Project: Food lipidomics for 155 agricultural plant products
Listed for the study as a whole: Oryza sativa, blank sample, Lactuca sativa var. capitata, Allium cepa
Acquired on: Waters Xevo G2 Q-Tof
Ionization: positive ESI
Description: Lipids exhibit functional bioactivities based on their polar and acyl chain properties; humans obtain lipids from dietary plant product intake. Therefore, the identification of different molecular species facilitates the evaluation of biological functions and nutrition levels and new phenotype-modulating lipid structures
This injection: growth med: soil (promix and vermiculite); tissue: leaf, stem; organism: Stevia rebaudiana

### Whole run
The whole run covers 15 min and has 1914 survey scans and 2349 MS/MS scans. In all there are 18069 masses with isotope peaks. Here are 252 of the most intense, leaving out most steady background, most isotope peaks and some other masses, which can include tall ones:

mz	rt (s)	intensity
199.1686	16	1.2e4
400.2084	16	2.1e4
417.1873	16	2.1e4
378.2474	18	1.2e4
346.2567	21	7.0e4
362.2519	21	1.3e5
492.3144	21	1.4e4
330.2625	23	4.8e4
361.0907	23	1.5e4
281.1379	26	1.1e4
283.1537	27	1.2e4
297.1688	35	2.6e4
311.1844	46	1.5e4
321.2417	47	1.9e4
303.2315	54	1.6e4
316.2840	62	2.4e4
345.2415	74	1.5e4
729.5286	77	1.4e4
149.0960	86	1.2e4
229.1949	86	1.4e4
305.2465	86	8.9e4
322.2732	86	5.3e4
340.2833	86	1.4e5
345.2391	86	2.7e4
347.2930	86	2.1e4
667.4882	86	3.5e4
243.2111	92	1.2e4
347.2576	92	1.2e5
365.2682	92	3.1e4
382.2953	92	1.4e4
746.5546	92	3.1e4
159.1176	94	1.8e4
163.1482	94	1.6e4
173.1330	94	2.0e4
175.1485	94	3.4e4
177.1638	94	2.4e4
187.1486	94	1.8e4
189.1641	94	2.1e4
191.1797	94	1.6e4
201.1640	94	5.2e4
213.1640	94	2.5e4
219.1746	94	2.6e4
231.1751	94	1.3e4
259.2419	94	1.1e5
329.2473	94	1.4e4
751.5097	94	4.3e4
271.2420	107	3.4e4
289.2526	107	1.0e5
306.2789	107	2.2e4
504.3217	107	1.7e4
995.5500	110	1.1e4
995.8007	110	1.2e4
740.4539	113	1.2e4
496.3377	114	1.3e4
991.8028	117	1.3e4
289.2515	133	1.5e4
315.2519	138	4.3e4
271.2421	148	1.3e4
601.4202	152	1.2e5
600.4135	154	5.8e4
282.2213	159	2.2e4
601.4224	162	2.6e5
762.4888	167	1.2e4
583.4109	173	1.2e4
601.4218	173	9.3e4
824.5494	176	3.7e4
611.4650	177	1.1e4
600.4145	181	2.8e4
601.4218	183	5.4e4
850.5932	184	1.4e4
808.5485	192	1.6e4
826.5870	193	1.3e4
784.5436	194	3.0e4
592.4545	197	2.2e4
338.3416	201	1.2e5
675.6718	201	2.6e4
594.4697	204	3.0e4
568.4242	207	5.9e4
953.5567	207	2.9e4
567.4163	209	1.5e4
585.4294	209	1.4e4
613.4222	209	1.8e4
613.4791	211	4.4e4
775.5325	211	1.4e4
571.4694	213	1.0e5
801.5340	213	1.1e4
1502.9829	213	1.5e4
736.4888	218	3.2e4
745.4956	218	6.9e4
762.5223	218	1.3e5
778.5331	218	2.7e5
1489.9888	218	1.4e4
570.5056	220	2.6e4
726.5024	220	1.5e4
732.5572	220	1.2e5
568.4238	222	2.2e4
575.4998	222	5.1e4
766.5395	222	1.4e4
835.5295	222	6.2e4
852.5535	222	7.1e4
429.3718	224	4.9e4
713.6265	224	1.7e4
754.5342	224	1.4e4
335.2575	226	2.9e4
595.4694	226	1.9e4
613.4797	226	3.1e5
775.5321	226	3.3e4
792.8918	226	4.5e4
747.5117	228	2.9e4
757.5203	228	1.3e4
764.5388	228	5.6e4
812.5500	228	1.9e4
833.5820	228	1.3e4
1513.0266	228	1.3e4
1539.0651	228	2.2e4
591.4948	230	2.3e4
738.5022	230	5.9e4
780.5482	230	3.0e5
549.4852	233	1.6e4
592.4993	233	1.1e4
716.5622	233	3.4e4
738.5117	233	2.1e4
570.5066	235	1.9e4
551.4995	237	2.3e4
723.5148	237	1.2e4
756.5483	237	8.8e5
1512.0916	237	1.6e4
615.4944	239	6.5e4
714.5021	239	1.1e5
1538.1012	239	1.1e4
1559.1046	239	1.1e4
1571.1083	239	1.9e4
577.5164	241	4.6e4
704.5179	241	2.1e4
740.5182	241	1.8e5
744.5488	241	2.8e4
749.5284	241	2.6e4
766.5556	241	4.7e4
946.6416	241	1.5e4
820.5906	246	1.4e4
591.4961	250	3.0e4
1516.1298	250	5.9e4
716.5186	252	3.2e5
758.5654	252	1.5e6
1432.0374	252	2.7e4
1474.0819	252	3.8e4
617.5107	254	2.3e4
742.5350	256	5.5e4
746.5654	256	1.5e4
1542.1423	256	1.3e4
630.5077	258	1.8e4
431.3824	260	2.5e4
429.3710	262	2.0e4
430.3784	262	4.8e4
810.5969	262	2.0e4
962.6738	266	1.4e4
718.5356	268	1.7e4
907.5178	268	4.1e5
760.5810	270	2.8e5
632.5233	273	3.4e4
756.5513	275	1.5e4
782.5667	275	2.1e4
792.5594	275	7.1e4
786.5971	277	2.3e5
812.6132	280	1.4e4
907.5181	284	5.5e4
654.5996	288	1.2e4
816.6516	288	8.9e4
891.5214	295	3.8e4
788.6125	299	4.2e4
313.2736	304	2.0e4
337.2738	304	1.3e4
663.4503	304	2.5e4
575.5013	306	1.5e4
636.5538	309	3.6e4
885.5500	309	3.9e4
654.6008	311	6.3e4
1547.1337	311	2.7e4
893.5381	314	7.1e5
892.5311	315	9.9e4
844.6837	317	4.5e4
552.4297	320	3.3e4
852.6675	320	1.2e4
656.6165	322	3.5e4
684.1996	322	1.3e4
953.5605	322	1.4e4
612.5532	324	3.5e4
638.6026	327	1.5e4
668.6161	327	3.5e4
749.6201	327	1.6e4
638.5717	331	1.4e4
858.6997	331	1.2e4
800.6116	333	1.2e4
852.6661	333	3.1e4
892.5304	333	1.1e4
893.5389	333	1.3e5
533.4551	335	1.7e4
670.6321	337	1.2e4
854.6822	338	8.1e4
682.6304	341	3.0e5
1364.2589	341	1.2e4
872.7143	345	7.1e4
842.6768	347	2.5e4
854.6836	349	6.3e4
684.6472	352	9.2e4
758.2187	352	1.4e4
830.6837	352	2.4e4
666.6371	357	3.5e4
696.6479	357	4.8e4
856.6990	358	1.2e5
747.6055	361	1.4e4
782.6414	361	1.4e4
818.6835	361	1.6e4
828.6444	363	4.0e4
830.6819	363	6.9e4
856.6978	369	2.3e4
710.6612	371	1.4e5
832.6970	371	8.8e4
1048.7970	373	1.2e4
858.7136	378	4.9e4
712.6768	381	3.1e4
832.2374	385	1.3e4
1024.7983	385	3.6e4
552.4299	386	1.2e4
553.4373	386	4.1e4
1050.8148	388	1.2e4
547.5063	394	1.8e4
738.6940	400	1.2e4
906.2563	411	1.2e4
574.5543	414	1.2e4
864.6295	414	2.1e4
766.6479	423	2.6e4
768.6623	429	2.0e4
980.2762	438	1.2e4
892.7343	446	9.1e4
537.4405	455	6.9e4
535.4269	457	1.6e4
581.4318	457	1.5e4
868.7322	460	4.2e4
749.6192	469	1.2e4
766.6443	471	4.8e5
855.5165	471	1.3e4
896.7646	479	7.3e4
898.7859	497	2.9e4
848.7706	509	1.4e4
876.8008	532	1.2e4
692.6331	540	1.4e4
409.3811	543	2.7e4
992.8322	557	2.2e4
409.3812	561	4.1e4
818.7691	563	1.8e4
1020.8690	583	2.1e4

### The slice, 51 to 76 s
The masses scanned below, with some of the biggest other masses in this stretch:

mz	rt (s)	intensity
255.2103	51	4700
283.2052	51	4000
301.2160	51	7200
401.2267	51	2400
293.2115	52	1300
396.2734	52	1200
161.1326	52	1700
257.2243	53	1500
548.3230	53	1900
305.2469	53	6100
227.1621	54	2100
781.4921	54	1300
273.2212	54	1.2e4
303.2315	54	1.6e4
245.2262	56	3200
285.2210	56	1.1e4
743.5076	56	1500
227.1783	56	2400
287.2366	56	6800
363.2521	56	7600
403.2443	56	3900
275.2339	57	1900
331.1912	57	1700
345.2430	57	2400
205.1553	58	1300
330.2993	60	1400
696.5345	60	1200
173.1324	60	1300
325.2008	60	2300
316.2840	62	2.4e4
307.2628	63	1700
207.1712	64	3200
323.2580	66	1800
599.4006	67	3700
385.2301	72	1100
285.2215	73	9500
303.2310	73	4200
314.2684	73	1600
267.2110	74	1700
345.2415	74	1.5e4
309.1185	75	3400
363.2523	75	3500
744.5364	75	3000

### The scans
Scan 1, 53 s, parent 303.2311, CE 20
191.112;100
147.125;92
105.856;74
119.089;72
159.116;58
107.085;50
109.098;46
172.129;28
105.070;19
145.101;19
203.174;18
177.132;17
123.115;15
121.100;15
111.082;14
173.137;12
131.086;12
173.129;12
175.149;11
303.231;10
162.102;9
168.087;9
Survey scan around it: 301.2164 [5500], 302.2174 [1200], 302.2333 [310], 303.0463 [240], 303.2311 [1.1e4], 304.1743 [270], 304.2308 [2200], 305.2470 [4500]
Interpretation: The ion is C20H31O2+. This scan alone may not settle the call. Much of the strong signal is not assigned to this ion.

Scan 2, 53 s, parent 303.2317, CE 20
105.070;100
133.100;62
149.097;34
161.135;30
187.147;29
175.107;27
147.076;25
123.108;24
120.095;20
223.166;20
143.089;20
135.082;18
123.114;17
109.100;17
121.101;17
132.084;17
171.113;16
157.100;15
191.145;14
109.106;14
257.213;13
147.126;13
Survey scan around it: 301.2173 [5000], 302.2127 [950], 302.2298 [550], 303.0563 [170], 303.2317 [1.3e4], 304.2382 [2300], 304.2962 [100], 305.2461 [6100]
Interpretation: The ion is C20H31O2+.

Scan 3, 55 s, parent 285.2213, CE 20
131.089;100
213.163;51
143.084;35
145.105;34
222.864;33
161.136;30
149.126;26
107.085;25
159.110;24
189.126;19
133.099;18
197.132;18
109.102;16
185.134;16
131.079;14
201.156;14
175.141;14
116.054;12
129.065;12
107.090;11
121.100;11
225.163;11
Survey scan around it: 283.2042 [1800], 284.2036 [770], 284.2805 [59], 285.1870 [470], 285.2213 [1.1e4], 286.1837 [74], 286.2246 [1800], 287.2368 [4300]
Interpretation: Best ion formula, uncertain: C20H29O+. Another ion of the same compound would help confirm this. Much of the strong signal is not assigned to this ion.

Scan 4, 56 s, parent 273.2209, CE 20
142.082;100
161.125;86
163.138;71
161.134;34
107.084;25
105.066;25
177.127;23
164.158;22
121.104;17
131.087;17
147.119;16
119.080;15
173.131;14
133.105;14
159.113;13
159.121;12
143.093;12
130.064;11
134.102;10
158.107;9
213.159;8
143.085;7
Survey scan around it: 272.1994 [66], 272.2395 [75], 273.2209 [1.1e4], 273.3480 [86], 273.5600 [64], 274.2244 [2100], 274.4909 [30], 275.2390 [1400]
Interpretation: Best ion formula, uncertain: C19H29O+. This scan alone may not settle the call. Much of the strong signal is not assigned to this ion.

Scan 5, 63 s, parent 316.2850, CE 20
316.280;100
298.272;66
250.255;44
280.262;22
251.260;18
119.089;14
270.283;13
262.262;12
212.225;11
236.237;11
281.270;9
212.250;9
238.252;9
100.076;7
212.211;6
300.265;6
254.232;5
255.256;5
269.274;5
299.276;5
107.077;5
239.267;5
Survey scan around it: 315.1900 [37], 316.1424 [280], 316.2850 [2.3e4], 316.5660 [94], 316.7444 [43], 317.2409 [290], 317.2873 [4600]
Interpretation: Ranked ion formulas (unconfirmed): C18H38NO3+ 0.90. If right, neutral C18H37NO3, [M+H]+.

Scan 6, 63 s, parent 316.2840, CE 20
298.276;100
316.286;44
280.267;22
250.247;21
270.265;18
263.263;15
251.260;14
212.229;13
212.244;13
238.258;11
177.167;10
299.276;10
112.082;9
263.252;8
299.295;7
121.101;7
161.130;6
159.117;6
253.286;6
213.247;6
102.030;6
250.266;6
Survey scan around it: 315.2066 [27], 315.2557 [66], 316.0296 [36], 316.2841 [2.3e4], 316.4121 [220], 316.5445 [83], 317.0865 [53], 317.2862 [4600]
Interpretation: Mass differences fit H2O to 298.276. Best ion formula, uncertain: C18H38NO3+.
Structure candidates for C18H37NO3 [M+H]+, most likely first: 10% Prosopine, CC(O)CCCCCCCCCCC1CCC(O)C(CO)N1; 90% none of these

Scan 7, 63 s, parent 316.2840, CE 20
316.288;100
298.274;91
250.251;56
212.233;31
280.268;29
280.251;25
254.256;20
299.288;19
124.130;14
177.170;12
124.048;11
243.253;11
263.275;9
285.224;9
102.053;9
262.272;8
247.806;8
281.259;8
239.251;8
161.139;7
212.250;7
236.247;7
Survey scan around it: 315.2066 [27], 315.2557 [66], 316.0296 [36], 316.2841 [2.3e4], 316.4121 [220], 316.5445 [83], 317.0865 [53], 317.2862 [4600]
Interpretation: Mass differences fit H2O to 298.274. Best ion formula, uncertain: C18H38NO3+.

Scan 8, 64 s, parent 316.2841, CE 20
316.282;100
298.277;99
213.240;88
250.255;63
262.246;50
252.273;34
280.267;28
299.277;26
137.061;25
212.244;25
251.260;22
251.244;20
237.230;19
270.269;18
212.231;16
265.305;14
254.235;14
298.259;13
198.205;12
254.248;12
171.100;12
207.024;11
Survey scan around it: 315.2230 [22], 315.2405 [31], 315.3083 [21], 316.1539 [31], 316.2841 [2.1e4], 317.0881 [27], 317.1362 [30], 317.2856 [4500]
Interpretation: Best ion formula, uncertain: C18H38NO3+.

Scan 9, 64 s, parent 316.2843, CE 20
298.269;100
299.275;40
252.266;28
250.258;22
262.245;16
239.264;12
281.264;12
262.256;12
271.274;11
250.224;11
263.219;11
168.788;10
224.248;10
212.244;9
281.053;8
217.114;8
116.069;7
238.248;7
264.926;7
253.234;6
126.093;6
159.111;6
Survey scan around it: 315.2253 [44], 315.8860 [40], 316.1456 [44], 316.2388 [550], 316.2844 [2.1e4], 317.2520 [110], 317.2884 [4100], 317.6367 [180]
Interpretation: Small ions: 116.069 C5H10NO2+.

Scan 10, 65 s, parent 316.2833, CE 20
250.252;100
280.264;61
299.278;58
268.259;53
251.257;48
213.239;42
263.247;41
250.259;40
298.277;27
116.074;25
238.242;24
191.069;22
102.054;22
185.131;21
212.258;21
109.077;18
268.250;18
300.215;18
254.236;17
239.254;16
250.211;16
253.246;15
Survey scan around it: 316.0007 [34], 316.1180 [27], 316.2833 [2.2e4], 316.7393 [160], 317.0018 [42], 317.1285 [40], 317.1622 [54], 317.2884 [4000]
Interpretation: Mass differences fit 2 H2O to 280.264. Best ion formula, uncertain: C18H38NO3+. Much of the strong signal is not assigned to this ion.

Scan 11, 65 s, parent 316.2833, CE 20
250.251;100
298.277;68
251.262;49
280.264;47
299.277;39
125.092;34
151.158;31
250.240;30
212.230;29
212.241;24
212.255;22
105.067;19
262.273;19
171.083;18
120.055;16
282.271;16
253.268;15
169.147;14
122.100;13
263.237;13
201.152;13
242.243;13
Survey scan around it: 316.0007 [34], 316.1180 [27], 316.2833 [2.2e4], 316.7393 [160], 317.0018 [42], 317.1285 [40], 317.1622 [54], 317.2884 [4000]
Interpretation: Mass differences fit 2 H2O to 280.264. Best ion formula, uncertain: C18H38NO3+.

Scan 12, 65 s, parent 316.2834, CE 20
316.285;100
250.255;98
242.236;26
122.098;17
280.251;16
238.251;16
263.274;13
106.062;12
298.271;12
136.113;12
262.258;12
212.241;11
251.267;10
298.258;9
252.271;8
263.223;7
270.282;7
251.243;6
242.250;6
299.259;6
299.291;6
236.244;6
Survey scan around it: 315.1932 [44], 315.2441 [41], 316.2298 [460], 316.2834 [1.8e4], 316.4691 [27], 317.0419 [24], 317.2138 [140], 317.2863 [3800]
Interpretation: Mass differences fit H2O to 298.271. Best ion formula, uncertain: C18H38NO3+.
Structure candidates, most likely first: 10% FA 18:1+1O, CCCCCCCCC1OC1CCCCCCCC(=O)O as [M+NH4]+; 6% 2-(hydroxymethyl)-5-tridecylpyrrolidine-3,4-diol, CCCCCCCCCCCCCC1NC(CO)C(O)C1O as [M+H]+; 84% none of these

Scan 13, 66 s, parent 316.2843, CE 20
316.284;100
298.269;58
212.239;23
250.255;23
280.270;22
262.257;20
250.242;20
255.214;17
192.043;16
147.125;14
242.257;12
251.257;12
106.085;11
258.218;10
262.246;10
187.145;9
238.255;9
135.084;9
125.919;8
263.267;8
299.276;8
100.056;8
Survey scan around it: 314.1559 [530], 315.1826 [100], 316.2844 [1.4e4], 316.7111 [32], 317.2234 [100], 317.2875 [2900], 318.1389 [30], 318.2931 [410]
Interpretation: Best ion formula, uncertain: C18H38NO3+. This scan alone may not settle the call.

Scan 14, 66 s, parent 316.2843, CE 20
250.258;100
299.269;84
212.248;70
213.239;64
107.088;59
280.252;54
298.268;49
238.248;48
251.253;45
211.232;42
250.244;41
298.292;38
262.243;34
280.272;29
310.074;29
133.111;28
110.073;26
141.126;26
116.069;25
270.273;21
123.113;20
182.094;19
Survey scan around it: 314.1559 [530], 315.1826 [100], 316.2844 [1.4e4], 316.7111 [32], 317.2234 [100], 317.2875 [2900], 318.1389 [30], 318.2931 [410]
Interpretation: Best ion formula, uncertain: C18H38NO3+. This scan alone may not settle the call. Much of the strong signal is not assigned to this ion.

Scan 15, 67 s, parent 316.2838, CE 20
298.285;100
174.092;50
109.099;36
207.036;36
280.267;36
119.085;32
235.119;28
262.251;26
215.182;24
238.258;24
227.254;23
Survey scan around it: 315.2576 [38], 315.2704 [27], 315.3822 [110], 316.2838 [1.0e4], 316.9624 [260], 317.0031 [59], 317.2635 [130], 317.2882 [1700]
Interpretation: Mass differences fit 3 H2O to 262.251. Best ion formula, uncertain: C18H38NO3+. This scan alone may not settle the call. Much of the strong signal is not assigned to this ion.

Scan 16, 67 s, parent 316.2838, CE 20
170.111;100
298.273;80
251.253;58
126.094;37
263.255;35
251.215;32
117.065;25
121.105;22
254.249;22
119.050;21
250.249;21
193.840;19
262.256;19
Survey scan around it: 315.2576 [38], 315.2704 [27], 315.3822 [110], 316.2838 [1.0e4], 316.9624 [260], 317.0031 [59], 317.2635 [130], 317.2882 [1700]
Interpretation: Mass differences fit H2O to 298.273. Best ion formula, uncertain: C18H38NO3+. This scan alone may not settle the call. Much of the strong signal is not assigned to this ion.

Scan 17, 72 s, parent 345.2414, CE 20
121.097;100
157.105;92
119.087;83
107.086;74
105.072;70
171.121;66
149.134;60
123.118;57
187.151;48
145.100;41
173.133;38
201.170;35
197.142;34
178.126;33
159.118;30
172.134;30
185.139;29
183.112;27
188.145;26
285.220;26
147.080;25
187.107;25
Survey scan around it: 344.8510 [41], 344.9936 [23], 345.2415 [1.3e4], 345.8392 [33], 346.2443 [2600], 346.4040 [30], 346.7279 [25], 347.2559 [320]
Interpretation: Mass differences fit C2H4O2 to 285.220. Best ion formula, uncertain: C22H33O3+. Much of the strong signal is not assigned to this ion.

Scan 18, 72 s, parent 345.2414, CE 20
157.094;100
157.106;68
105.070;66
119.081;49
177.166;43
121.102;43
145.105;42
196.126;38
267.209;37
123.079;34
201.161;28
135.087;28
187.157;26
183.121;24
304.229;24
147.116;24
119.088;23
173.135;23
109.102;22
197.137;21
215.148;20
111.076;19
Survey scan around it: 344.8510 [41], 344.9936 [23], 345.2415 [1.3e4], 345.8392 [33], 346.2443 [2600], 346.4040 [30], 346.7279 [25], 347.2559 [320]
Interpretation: The ion is C22H33O3+. This scan alone may not settle the call. Much of the strong signal is not assigned to this ion.

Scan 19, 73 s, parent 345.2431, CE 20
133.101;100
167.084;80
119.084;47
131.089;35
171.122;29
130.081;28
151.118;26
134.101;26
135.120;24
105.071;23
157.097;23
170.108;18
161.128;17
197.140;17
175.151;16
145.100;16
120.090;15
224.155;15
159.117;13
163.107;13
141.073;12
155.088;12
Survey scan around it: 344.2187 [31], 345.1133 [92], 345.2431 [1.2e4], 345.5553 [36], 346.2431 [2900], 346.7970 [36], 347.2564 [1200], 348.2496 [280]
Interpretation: Best ion formula, uncertain: C22H33O3+. Much of the strong signal is not assigned to this ion.

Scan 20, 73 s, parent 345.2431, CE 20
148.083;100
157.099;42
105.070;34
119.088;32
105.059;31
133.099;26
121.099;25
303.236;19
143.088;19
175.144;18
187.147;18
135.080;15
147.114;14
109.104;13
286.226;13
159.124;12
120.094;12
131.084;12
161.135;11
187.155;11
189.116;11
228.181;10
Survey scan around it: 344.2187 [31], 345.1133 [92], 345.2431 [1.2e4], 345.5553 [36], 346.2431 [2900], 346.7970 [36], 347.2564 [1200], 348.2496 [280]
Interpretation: Best ion formula, uncertain: C22H33O3+. Much of the strong signal is not assigned to this ion.

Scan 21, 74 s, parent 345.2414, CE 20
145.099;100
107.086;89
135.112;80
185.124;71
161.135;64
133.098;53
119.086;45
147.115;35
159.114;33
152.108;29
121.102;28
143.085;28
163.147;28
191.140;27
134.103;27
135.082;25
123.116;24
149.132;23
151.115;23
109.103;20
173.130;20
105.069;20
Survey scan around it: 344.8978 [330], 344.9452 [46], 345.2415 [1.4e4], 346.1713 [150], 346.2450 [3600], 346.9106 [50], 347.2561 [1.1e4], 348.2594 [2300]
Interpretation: Best ion formula, uncertain: C22H33O3+. Much of the strong signal is not assigned to this ion.

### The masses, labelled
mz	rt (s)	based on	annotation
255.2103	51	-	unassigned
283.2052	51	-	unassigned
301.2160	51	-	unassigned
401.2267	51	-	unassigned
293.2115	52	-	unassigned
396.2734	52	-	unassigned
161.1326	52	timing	probably an in-source fragment of the molecule that gives 273.2212 (tentatively C19H29O+)
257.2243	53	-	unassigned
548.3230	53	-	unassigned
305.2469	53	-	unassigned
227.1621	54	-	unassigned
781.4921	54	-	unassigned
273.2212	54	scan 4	tentatively C19H29O+ (the spectrum may be mixed)
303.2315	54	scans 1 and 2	probably C20H31O2+ (the spectrum may be mixed)
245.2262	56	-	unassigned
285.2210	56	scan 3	tentatively C20H29O+ (the spectrum may be mixed)
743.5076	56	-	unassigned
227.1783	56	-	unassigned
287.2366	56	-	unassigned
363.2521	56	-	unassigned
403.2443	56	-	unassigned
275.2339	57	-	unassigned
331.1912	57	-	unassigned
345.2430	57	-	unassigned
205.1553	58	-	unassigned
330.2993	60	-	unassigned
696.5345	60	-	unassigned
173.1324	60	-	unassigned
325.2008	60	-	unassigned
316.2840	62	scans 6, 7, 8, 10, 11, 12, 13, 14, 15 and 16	tentatively C18H38NO3+
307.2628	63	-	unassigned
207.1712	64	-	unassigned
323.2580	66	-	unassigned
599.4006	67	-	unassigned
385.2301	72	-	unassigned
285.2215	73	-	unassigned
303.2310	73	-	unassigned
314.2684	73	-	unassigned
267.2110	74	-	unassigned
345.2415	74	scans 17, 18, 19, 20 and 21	tentatively C22H33O3+ (the spectrum may be mixed)
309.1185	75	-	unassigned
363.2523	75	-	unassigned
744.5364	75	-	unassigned